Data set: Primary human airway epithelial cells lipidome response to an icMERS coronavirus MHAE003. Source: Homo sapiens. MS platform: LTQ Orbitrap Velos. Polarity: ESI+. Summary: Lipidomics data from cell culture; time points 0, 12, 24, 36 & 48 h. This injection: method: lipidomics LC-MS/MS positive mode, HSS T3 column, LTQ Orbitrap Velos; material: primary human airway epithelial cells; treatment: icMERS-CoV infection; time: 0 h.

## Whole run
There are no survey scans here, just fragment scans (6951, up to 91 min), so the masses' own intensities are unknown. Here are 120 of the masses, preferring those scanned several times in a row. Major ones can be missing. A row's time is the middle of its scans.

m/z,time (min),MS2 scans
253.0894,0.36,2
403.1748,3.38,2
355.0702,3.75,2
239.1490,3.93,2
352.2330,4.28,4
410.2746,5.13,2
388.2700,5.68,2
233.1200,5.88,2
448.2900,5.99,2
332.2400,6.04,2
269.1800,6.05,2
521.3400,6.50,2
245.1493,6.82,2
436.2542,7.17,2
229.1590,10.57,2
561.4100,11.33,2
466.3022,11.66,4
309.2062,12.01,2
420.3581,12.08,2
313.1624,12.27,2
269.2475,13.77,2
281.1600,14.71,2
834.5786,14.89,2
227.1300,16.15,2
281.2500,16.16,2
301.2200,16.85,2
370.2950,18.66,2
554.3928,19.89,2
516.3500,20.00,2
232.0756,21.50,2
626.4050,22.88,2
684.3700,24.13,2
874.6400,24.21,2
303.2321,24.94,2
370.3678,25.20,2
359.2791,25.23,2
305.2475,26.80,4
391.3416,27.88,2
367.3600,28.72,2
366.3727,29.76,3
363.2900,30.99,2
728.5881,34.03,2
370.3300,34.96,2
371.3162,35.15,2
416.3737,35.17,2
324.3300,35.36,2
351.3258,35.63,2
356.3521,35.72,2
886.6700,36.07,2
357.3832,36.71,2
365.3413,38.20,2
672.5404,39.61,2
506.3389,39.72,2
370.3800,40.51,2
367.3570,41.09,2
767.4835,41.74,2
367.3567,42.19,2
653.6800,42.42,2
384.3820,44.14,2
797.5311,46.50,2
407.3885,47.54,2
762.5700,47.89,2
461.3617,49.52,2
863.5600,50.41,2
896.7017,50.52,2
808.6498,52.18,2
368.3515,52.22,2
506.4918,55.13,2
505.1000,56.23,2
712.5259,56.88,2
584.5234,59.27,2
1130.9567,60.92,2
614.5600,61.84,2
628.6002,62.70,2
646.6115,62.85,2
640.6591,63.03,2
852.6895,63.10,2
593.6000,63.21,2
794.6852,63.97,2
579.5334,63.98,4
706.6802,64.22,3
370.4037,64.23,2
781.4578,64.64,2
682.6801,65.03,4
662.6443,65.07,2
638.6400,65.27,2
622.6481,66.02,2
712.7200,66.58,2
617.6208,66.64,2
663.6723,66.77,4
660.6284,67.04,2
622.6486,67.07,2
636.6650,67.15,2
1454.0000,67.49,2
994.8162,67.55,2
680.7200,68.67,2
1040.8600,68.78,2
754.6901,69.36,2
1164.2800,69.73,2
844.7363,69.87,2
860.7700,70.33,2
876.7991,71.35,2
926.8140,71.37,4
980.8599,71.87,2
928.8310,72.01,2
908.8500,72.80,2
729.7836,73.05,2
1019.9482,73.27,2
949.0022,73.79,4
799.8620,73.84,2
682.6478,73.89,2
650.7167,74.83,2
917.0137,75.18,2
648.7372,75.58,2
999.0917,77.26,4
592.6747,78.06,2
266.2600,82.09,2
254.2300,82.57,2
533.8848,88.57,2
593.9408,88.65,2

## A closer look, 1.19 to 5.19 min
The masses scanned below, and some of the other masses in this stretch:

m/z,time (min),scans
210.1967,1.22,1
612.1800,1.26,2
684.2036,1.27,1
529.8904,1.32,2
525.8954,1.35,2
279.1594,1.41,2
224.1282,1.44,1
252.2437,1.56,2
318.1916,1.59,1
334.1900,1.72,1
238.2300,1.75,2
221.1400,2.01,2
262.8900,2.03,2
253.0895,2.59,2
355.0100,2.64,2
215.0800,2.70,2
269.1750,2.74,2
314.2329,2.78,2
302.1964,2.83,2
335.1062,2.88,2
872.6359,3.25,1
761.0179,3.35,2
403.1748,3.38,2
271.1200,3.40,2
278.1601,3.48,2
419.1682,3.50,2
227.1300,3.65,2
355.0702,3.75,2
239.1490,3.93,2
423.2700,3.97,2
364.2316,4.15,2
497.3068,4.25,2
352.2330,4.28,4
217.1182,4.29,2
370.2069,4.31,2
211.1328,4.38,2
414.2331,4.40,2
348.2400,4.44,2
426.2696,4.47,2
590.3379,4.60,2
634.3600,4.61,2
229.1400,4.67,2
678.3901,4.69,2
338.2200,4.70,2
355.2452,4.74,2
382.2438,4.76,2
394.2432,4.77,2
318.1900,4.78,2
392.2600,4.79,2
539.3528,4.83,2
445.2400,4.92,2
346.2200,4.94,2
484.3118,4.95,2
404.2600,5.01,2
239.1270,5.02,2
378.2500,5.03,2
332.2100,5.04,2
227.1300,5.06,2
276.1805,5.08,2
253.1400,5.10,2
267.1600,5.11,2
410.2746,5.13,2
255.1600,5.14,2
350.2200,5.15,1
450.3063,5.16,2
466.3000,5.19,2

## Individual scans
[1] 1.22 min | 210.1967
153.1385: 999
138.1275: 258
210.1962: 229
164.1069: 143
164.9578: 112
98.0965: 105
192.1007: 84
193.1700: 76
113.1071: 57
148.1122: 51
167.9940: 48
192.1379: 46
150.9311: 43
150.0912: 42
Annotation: Ion C12H24N3+, likely [M+H]+ of C12H23N3; structure open. This scan alone may not settle the call.
Peak assignments: 210.1962 = C12H24N3+ (precursor) | 193.1700 = C12H21N2+ (loss of NH3) | 153.1385 = C9H17N2+ (loss of C3H7N) | 138.1275 = C9H16N+ (loss of C3H8N2) | 113.1071 = C6H13N2+ (loss of C6H11N) | 98.0965 = C6H12N+ (loss of C6H12N2)

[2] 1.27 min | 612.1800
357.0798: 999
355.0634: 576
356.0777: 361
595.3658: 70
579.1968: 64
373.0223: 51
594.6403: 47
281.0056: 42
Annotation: Likely siloxane background ion. This scan alone may not settle the call.

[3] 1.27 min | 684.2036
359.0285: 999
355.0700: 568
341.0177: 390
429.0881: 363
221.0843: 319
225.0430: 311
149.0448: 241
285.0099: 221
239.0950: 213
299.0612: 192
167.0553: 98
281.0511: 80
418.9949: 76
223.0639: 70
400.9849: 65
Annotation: Likely siloxane background ion.

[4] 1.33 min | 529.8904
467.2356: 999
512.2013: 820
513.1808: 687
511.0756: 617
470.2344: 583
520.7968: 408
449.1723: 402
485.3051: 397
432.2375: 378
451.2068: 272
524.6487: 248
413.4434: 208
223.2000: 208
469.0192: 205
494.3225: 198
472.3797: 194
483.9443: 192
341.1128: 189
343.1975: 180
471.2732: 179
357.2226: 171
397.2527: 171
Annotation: Likely inorganic or metal-containing ion. This scan alone may not settle the call.

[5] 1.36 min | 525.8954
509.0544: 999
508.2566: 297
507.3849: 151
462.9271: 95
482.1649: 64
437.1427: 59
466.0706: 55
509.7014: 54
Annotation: Likely inorganic or metal-containing ion. This scan alone may not settle the call.

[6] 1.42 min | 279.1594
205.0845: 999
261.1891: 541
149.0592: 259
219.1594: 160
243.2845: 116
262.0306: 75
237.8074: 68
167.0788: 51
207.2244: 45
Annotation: Ion C16H23O4+, likely [M+H]+ of C16H22O4; structure open.
Peak assignments: 205.0845 = C12H13O3+ (loss of C4H10O) | 149.0592 = C9H9O2+ (loss of C7H14O2)

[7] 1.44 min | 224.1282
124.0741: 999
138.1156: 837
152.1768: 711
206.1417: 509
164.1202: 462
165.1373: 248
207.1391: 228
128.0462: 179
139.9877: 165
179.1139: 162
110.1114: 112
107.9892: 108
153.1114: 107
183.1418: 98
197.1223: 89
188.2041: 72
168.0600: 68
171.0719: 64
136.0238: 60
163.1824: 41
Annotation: Best ion formula, uncertain: C12H18NO3+. Much of the strong signal is not assigned to this ion.

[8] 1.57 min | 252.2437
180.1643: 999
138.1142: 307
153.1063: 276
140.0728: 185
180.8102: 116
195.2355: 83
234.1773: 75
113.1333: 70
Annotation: Composition C15H30N3+; not identified further. This scan alone may not settle the call. Much of the strong signal is not assigned to this ion.

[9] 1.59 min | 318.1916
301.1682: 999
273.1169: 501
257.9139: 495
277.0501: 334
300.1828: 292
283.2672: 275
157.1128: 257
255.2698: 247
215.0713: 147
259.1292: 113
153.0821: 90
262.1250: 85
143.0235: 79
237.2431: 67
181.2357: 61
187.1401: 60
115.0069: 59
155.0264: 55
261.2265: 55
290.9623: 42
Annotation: Best ion formula, uncertain: C16H24N5O2+. Much of the strong signal is not assigned to this ion.

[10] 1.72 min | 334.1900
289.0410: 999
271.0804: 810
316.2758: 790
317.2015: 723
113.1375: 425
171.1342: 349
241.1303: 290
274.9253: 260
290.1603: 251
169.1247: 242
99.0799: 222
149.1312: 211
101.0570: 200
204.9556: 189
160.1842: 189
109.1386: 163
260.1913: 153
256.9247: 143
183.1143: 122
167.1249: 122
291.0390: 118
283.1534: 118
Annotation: Neutral losses: C2H2O3 to 260.1913.

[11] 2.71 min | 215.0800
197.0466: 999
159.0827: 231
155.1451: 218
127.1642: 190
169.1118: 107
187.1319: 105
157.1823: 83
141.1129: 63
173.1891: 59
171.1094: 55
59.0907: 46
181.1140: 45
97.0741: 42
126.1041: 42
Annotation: No annotation.

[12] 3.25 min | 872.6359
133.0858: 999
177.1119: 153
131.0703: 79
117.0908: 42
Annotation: Composition C48H91NO10P+; not identified further. Class: Glycerophospholipids. This scan alone may not settle the call.
Peak assignments: 131.0703 = C6H11O3+ | 117.0908 = C6H13O2+

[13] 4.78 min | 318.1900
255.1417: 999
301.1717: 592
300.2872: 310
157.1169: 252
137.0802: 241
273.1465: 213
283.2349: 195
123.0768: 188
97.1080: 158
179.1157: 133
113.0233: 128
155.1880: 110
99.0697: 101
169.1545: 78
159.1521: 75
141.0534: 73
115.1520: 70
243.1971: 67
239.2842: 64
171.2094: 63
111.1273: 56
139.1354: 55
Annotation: Composition C15H28NO6+; not identified further. This scan alone may not settle the call. Much of the strong signal is not assigned to this ion.

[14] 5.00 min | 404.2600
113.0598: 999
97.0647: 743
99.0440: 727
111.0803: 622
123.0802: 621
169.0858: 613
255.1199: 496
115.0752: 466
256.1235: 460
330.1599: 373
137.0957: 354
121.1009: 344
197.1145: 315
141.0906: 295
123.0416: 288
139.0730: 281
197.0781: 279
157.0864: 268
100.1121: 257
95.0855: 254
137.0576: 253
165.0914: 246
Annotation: By mass alone: 157.0864 C8H13O3+, 121.1009 C9H13+, 100.1121 C6H14N+, 95.0855 C7H11+.

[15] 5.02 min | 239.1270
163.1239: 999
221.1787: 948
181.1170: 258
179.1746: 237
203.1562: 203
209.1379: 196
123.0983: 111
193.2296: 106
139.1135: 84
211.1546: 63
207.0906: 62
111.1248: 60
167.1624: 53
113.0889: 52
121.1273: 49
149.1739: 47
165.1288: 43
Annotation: Best ion formula, uncertain: C13H19O4+. This scan alone may not settle the call. Much of the strong signal is not assigned to this ion.

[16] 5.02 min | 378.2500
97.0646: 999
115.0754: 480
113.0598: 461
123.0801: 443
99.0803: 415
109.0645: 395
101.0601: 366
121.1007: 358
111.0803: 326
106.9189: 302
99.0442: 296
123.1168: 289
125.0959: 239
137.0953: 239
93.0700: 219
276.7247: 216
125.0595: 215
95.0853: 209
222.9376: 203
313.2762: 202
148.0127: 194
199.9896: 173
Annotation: By mass alone: 123.1168 C9H15+, 121.1007 C9H13+, 101.0601 C5H9O2+, 95.0853 C7H11+, 93.0700 C7H9+. Tentative formulas, best first: C18H36NO7+, score 0.25.

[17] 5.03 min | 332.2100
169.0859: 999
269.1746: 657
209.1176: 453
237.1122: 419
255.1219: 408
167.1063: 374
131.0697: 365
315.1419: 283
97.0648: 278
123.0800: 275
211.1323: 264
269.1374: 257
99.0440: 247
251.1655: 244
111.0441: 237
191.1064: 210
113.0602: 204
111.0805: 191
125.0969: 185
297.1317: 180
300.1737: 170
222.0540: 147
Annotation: By mass alone: 125.0969 C8H13O+, 113.0602 C6H9O2+.

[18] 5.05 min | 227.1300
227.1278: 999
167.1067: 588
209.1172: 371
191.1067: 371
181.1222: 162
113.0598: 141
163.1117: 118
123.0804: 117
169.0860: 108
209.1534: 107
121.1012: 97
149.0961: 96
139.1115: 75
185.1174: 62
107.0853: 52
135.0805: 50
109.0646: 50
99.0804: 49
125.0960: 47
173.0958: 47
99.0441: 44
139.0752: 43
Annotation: Ion C12H19O4+, likely [M+H]+ of C12H18O4; structure open.
Peak assignments: 227.1278 = C12H19O4+ (precursor) | 209.1172 = C12H17O3+ (loss of H2O) | 191.1067 = C12H15O2+ (loss of 2 H2O) | 185.1174 = C10H17O3+ (loss of C2H2O) | 181.1222 = C11H17O2+ (loss of CH2O2) | 173.0958 = C12H13O+ (loss of 3 H2O) | 169.0860 = C9H13O3+ (loss of C3H6O) | 167.1067 = C10H15O2+ (loss of C2H4O2) | 163.1117 = C11H15O+ (loss of CH2O2 + H2O) | 149.0961 = C10H13O+ (loss of C2H6O3) | 139.1115 = C9H15O+ (loss of C3H4O3) | 139.0752 = C8H11O2+ (loss of C4H8O2) | 135.0805 = C9H11O+ (loss of C3H8O3) | 125.0960 = C8H13O+ (loss of C4H6O3) | 123.0804 = C8H11O+ (loss of C4H8O3) | 121.1012 = C9H13+ (loss of C3H6O4) | 113.0598 = C6H9O2+ (loss of C6H10O2) | 109.0646 = C7H9O+ (loss of C5H10O3) | 107.0853 = C8H11+ (loss of C4H8O4) | 99.0804 = C6H11O+ (loss of C6H8O3) | 99.0441 = C5H7O2+ (loss of C7H12O2)

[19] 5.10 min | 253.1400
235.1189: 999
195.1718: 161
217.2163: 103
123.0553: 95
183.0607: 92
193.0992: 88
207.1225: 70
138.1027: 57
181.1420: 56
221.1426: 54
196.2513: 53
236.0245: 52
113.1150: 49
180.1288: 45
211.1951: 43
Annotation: Best ion formula, uncertain: C12H22NaO4+. This scan alone may not settle the call. Much of the strong signal is not assigned to this ion.

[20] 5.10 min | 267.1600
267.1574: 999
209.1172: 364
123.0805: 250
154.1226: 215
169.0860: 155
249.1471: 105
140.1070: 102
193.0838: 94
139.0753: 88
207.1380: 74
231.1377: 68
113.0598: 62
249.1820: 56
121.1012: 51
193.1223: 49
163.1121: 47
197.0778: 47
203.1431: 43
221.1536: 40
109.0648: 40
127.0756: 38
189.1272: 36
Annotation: Ion C15H23O4+, likely [M+H]+ of C15H22O4; structure open.
Peak assignments: 267.1574 = C15H23O4+ (precursor) | 249.1471 = C15H21O3+ (loss of H2O) | 231.1377 = C15H19O2+ (loss of 2 H2O) | 221.1536 = C14H21O2+ (loss of CH2O2) | 209.1172 = C12H17O3+ (loss of C3H6O) | 207.1380 = C13H19O2+ (loss of C2H4O2) | 203.1431 = C14H19O+ (loss of CH2O2 + H2O) | 193.1223 = C12H17O2+ (loss of C3H6O2) | 189.1272 = C13H17O+ (loss of C2H6O3) | 169.0860 = C9H13O3+ (loss of C6H10O) | 163.1121 = C11H15O+ (loss of C4H8O3) | 139.0753 = C8H11O2+ (loss of C7H12O2) | 127.0756 = C7H11O2+ (loss of C8H12O2) | 123.0805 = C8H11O+ (loss of C7H12O3) | 121.1012 = C9H13+ (loss of C6H10O4) | 113.0598 = C6H9O2+ (loss of C9H14O2) | 109.0648 = C7H9O+ (loss of C8H14O3)

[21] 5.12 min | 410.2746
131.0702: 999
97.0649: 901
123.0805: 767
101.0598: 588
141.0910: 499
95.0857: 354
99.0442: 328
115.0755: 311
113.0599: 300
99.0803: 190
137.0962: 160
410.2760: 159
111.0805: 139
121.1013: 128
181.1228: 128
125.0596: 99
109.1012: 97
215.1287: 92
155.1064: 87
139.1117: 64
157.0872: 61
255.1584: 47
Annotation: Ion C19H40NO8+, likely [M+NH4]+ of C19H36O8; structure open.
Peak assignments: 410.2760 = C19H40NO8+ (precursor) | 215.1287 = C11H19O4+ | 181.1228 = C11H17O2+ | 155.1064 = C9H15O2+ | 141.0910 = C8H13O2+ | 139.1117 = C9H15O+ | 137.0962 = C9H13O+ | 131.0702 = C6H11O3+ | 125.0596 = C7H9O2+ | 123.0805 = C8H11O+ | 121.1013 = C9H13+ | 115.0755 = C6H11O2+ | 113.0599 = C6H9O2+ | 111.0805 = C7H11O+ | 109.1012 = C8H13+ | 101.0598 = C5H9O2+ | 99.0803 = C6H11O+ | 99.0442 = C5H7O2+ | 97.0649 = C6H9O+ | 95.0857 = C7H11+

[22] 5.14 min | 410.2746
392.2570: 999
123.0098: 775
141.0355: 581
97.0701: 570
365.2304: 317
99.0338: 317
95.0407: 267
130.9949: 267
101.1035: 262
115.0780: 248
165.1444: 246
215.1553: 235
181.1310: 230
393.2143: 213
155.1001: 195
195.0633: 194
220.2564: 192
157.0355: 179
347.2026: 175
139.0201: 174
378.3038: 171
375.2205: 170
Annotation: Best ion formula, uncertain: C19H40NO8+. This scan alone may not settle the call. Much of the strong signal is not assigned to this ion.

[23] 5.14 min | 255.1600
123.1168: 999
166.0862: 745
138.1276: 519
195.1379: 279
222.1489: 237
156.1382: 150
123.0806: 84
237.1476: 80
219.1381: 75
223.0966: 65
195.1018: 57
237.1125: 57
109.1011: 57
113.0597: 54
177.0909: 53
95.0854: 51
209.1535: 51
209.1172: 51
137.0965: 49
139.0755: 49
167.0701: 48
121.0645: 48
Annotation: Best ion formula, uncertain: C14H23O4+.

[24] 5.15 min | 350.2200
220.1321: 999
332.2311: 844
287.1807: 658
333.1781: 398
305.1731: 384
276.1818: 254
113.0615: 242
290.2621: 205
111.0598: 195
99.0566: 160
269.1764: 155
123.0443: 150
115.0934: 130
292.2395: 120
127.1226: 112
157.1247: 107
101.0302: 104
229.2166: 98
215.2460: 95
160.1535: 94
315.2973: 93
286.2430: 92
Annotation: By mass alone: 127.1226 C7H15N2+.

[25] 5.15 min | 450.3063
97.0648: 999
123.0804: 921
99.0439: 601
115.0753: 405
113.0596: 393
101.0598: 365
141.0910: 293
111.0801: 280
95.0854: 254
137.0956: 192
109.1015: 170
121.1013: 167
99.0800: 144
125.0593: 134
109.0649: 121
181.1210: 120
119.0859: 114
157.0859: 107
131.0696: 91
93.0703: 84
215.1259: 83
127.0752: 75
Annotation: Tentative formulas, best first: C22H44NO8+, score 0.56. The first would be C22H40O8 as [M+NH4]+. Assuming C22H44NO8+: peaks explained: 181.1210 C11H17O2+, 157.0859 C8H13O3+, 141.0910 C8H13O2+, 137.0956 C9H13O+, 131.0696 C6H11O3+, 127.0752 C7H11O2+, 125.0593 C7H9O2+, 123.0804 C8H11O+, 121.1013 C9H13+, 119.0859 C9H11+, 115.0753 C6H11O2+, 113.0596 C6H9O2+, 111.0801 C7H11O+, 109.1015 C8H13+, 109.0649 C7H9O+, 101.0598 C5H9O2+, 99.0800 C6H11O+, 99.0439 C5H7O2+, 97.0648 C6H9O+, 95.0854 C7H11+, 93.0703 C7H9+.

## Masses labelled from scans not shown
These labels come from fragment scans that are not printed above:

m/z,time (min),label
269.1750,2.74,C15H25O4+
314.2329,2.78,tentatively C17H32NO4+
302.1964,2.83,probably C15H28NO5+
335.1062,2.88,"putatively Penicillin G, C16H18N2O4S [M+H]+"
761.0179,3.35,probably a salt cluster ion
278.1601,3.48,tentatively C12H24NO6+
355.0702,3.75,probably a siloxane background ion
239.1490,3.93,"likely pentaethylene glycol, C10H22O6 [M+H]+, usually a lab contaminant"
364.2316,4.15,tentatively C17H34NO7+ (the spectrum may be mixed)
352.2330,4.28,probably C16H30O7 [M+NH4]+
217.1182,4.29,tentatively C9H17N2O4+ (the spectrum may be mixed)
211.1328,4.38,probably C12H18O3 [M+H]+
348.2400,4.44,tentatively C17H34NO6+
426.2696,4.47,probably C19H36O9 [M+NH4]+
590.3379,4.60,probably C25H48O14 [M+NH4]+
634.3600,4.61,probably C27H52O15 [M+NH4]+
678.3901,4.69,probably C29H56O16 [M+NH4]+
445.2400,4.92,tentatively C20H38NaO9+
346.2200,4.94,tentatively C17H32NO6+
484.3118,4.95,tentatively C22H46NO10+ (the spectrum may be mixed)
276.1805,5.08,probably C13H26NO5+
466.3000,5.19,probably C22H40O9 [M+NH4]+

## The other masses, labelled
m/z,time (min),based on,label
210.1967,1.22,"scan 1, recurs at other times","probably C12H23N3 [M+H]+ (perhaps background, or a peak's tail)"
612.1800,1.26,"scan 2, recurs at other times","probably a siloxane background ion (perhaps background, or a peak's tail)"
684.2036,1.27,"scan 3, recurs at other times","probably a siloxane background ion (perhaps background, or a peak's tail)"
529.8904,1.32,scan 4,probably an inorganic or metal-containing ion
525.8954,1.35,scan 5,probably an inorganic or metal-containing ion
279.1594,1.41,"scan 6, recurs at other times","probably C16H22O4 [M+H]+ (perhaps background, or a peak's tail)"
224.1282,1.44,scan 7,tentatively C12H18NO3+ (the spectrum may be mixed)
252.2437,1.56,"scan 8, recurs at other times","probably C15H30N3+ (the spectrum may be mixed) (perhaps background, or a peak's tail)"
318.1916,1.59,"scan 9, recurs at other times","tentatively C16H24N5O2+ (the spectrum may be mixed) (perhaps background, or a peak's tail)"
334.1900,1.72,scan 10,no label
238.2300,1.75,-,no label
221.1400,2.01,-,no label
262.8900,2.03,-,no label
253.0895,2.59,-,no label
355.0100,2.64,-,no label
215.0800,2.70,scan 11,no label
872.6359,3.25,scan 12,probably C48H91NO10P+
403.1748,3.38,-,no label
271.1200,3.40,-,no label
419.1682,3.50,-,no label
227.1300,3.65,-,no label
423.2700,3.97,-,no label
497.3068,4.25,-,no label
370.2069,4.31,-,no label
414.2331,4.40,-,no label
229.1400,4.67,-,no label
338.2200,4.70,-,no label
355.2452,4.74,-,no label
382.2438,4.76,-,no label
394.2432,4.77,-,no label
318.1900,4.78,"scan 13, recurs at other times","probably C15H28NO6+ (the spectrum may be mixed) (perhaps background, or a peak's tail)"
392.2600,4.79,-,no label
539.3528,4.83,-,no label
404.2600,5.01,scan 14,no label
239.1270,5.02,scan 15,tentatively C13H19O4+ (the spectrum may be mixed)
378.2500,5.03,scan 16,no label
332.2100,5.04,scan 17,no label
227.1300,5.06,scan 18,probably C12H18O4 [M+H]+
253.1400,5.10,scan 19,tentatively C12H22NaO4+ (the spectrum may be mixed)
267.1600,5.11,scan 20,probably C15H22O4 [M+H]+
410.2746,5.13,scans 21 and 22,probably C19H36O8 [M+NH4]+
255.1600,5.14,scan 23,tentatively C14H23O4+
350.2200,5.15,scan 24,no label
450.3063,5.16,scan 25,no label